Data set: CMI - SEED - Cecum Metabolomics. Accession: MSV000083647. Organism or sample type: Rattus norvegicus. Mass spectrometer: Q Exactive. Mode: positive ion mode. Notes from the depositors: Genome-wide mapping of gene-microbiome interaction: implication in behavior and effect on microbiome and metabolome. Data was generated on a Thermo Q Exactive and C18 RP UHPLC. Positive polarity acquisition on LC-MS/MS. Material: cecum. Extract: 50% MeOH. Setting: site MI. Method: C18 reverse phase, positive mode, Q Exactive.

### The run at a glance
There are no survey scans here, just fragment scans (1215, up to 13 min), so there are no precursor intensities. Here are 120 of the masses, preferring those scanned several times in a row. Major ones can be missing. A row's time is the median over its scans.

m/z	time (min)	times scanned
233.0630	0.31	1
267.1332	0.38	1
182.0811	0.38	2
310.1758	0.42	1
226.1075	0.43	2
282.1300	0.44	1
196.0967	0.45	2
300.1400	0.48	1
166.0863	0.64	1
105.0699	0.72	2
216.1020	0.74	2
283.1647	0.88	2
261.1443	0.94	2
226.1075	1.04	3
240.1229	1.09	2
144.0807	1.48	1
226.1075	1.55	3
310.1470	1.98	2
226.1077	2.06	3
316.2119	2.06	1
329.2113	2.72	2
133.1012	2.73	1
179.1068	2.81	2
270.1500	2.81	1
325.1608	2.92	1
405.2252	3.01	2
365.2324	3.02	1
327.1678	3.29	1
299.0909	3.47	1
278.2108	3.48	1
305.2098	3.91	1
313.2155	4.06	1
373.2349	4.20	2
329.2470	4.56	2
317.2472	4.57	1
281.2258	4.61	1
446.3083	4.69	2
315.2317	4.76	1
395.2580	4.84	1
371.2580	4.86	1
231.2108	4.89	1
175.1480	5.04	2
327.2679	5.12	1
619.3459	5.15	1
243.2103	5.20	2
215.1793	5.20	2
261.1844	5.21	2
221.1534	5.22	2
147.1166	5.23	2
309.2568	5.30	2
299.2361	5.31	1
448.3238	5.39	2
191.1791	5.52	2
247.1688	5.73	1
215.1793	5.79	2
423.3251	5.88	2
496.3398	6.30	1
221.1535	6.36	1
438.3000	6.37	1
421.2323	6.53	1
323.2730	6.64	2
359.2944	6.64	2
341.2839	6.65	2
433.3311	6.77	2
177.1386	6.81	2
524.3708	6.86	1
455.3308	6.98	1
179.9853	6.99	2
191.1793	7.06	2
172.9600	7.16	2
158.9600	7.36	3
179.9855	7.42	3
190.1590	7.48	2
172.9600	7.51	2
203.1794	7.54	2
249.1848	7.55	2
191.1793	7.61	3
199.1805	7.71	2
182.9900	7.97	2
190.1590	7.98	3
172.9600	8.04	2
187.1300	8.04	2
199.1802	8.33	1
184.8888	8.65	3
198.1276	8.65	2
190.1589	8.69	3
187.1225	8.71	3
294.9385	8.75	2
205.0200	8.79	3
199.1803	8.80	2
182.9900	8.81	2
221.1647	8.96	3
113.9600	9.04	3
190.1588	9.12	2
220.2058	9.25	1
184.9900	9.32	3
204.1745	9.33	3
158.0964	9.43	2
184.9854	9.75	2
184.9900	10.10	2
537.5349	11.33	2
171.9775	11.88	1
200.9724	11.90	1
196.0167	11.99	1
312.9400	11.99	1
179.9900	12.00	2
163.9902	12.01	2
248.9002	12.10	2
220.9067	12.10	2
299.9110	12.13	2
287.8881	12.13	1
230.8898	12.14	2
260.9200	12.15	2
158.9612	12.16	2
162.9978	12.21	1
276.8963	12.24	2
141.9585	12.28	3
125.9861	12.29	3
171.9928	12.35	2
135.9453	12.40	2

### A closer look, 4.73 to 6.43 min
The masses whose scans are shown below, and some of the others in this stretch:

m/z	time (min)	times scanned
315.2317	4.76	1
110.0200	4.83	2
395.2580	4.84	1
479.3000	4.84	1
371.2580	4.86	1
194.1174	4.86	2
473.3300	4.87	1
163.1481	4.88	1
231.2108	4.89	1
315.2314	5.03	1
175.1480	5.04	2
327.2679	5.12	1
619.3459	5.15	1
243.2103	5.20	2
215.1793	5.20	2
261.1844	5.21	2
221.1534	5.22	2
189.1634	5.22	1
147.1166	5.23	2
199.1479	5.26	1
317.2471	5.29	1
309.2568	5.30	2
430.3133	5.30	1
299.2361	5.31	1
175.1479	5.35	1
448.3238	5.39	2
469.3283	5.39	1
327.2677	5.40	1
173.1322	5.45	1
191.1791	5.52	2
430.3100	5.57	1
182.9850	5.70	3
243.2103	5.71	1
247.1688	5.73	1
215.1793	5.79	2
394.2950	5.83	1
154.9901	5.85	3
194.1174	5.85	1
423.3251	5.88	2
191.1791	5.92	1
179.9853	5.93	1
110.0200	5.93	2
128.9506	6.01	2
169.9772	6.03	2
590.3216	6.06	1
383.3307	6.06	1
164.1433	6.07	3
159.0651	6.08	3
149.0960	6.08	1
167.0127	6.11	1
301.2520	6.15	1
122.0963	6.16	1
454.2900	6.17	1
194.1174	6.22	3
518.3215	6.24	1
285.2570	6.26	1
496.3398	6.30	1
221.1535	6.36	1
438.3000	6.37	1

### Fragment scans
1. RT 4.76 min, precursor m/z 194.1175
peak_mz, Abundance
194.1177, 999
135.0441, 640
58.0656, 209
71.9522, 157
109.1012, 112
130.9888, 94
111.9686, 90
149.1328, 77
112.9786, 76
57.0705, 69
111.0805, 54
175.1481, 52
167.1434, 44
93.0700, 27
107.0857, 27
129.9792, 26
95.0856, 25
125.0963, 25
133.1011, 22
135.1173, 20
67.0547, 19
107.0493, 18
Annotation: Mass differences fit C3H9N to 135.0441. Assigned ions: 135.0441 C8H7O2+, 111.0805 C7H11O+, 109.1012 C8H13+, 93.0700 C7H9+, 58.0656 C3H8N+, 57.0705 C4H9+. Ion C11H16NO2+, likely [M]+ of C11H16NO2; structure open.
Possible structures for C11H16NO2 [M]+ (probability):
- (4-carboxyphenyl)methyl-trimethylazanium, C[N+](C)(C)Cc1ccc(C(=O)O)cc1: 46%
- not listed: 54%

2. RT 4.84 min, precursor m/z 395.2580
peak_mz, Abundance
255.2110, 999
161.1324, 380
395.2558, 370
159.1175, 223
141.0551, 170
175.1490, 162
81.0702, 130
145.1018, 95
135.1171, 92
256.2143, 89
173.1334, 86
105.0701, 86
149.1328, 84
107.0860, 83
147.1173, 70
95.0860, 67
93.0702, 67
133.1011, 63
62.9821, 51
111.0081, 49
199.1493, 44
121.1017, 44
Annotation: Best ion formula, uncertain: C26H35O3+. Another ion of the same compound would help confirm this.

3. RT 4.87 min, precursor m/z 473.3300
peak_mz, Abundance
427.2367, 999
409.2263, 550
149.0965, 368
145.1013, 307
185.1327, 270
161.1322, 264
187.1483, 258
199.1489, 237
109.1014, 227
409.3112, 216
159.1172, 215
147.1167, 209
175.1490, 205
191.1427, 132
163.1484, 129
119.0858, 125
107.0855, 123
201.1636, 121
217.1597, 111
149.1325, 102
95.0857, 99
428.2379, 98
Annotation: Low-mass fragments fit 161.1322 C12H17+, 159.1172 C12H15+, 149.0965 C10H13O+, 145.1013 C11H13+, 109.1014 C8H13+. No formula scored well. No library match.

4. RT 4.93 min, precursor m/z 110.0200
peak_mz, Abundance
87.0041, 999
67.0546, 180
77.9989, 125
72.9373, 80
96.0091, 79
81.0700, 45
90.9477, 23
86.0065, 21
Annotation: Reads as inorganic or metal-containing ion. This scan alone may not settle the call.

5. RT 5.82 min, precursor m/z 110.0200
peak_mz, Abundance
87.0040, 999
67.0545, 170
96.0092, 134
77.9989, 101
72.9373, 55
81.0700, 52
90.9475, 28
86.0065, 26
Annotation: No formula scored well. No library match.

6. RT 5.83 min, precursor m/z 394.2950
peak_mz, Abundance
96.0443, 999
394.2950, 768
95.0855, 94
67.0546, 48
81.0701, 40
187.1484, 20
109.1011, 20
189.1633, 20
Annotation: Best ion formula, uncertain: C23H40NO4+. This scan alone may not settle the call.

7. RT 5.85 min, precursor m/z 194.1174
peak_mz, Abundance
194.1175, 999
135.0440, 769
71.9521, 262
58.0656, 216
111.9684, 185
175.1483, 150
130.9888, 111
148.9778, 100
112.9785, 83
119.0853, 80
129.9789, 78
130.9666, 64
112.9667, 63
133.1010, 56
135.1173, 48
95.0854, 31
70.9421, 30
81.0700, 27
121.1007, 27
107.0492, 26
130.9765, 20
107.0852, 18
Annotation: Mass differences fit C3H9N to 135.0440, C2H5NO2 to 119.0853. Fragments: 135.0440 C8H7O2+, 58.0656 C3H8N+. Ion C11H16NO2+, likely [M]+ of C11H16NO2; structure open.
Possible structures for C11H16NO2 [M]+ (probability):
- (4-carboxyphenyl)methyl-trimethylazanium, C[N+](C)(C)Cc1ccc(C(=O)O)cc1: 53%
- not listed: 47%

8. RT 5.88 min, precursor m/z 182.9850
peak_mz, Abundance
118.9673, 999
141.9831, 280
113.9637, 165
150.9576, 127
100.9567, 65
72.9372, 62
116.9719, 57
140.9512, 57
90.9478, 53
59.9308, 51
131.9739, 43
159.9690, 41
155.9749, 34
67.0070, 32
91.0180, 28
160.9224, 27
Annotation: Reads as inorganic or metal-containing ion.

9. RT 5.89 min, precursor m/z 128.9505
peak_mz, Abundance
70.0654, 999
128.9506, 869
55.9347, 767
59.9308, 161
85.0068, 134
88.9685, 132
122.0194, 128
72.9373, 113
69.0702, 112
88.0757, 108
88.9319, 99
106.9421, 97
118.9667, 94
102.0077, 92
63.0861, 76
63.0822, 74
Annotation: Reads as inorganic or metal-containing ion.

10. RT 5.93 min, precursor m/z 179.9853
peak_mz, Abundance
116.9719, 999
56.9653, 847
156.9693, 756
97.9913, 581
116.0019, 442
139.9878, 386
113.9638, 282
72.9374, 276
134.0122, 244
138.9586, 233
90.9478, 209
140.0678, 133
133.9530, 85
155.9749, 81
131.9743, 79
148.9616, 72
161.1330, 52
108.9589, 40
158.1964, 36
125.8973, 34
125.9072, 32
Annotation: Reads as inorganic or metal-containing ion.

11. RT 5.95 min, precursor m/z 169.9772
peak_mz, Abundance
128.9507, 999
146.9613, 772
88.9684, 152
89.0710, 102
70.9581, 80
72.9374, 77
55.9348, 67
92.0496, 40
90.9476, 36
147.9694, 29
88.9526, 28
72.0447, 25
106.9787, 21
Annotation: Reads as inorganic or metal-containing ion.

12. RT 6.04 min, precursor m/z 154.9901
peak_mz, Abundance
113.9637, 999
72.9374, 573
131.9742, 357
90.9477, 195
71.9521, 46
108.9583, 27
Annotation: Reads as inorganic or metal-containing ion.

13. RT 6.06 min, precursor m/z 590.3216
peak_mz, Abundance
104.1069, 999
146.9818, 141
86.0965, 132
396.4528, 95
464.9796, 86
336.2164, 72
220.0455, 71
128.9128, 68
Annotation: Fragments: 146.9818 C2H5NaO4P+, 104.1069 C5H14NO+. A weak lead: LPC 22:6, C30H50NO7P, [M+Na]+.

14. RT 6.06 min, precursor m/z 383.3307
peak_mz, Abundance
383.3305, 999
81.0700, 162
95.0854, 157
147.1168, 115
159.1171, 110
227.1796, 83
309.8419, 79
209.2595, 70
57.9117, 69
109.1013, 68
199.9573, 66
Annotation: Assigned product ions: 227.1796 C17H23+, 159.1171 C12H15+, 147.1168 C11H15+, 109.1013 C8H13+, 95.0854 C7H11+, 81.0700 C6H9+. The ion is C27H43O+. Class: Steroids and steroid derivatives.

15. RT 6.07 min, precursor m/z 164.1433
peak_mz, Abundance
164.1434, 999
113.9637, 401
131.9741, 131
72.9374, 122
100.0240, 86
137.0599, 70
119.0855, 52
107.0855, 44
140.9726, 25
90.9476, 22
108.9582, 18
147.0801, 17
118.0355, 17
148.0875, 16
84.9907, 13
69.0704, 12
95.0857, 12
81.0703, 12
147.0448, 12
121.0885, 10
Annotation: Reads as inorganic or metal-containing ion. This scan alone may not settle the call.

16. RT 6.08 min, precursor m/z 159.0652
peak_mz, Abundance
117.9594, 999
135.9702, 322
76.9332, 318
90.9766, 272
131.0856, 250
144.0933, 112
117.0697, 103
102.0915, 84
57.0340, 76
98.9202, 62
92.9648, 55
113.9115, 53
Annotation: Reads as inorganic or metal-containing ion. This scan alone may not settle the call.

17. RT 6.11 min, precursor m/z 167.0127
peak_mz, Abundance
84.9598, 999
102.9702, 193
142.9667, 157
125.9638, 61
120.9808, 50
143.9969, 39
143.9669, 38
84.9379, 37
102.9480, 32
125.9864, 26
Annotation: Reads as inorganic or metal-containing ion.

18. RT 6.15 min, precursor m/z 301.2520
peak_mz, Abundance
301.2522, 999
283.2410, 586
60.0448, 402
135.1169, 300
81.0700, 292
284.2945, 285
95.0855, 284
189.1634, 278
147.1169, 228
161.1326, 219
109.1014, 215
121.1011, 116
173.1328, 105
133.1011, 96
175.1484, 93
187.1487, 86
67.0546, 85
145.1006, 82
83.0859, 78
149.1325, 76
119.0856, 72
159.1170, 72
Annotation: Mass differences fit H2O to 283.2410. Peaks explained: 283.2410 C21H31+, 189.1634 C14H21+, 147.1169 C11H15+, 135.1169 C10H15+, 95.0855 C7H11+, 81.0700 C6H9+. Best ion formula, uncertain: C21H33O+.

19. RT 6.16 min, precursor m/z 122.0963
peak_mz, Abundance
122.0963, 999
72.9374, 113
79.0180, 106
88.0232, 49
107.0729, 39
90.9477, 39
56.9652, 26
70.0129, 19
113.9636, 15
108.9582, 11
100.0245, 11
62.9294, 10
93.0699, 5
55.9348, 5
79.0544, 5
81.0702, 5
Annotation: The ion is C8H12N+. This scan alone may not settle the call.

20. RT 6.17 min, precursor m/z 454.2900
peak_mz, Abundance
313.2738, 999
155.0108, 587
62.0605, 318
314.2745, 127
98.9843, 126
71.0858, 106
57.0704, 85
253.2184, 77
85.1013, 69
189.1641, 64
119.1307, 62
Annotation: Low-mass fragments fit 85.1013 C6H13+, 71.0858 C5H11+, 62.0605 C2H8NO+, 57.0704 C4H9+. No formula scored well. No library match.

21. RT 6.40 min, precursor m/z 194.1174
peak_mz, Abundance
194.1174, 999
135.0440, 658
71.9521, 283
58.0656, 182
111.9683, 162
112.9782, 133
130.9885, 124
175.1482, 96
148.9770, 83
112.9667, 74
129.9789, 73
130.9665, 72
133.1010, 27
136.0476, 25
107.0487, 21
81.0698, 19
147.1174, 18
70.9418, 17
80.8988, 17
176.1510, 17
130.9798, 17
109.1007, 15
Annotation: Mass differences fit C3H9N to 135.0440. Fragments: 135.0440 C8H7O2+, 133.1010 C10H13+, 58.0656 C3H8N+. Ion C11H16NO2+, likely [M]+ of C11H16NO2; structure open.

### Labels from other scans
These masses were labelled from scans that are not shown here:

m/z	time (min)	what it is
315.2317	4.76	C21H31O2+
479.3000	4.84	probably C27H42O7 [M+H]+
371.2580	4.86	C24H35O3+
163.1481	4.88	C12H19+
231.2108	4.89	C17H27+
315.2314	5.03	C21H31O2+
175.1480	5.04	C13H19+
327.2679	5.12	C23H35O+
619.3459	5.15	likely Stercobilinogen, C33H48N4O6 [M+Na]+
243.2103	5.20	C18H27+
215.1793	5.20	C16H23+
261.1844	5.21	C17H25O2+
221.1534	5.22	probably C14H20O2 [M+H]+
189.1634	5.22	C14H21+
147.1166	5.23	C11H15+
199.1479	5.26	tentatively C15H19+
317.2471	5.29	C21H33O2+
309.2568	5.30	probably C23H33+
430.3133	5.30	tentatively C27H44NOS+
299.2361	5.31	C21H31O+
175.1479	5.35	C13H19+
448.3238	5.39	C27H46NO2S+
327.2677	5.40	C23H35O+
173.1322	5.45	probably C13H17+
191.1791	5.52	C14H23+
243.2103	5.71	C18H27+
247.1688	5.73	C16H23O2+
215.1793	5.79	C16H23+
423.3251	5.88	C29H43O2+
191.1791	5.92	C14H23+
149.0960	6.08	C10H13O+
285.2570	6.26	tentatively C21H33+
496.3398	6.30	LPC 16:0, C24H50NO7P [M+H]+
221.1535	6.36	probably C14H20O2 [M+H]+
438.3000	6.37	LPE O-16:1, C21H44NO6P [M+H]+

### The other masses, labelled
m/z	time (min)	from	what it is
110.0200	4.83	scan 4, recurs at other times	probably an inorganic or metal-containing ion (perhaps background, or a peak's tail)
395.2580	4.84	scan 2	tentatively C26H35O3+
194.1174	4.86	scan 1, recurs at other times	probably C11H16NO2 [M]+ (perhaps background, or a peak's tail)
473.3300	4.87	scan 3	unlabelled
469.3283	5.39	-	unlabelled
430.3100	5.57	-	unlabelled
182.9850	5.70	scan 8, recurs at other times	probably an inorganic or metal-containing ion (perhaps background, or a peak's tail)
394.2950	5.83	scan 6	tentatively C23H40NO4+
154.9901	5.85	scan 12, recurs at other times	probably an inorganic or metal-containing ion (perhaps background, or a peak's tail)
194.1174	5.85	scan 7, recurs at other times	probably C11H16NO2 [M]+ (perhaps background, or a peak's tail)
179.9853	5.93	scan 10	probably an inorganic or metal-containing ion
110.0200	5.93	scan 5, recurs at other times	unlabelled (perhaps background, or a peak's tail)
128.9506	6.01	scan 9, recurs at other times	probably an inorganic or metal-containing ion (perhaps background, or a peak's tail)
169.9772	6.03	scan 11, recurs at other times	probably an inorganic or metal-containing ion (perhaps background, or a peak's tail)
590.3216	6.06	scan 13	tentatively LPC 22:6, C30H50NO7P [M+Na]+
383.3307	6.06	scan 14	C27H43O+
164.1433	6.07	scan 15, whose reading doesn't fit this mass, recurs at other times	unlabelled (perhaps background, or a peak's tail)
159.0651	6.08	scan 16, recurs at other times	probably an inorganic or metal-containing ion (perhaps background, or a peak's tail)
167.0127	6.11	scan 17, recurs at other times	probably an inorganic or metal-containing ion (perhaps background, or a peak's tail)
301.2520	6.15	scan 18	tentatively C21H33O+
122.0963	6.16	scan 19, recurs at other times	probably C8H12N+ (perhaps background, or a peak's tail)
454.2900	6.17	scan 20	unlabelled
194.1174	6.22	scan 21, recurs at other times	probably C11H16NO2 [M]+ (perhaps background, or a peak's tail)
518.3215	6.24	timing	probably [M+Na]+ of the molecule that gives 496.3398 (LPC 16:0)

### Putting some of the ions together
- At 6.30 min, 2 masses probably come from one molecule, LPC 16:0 (C24H50NO7P): 496.3398 [M+H]+ and 518.3215 [M+Na]+.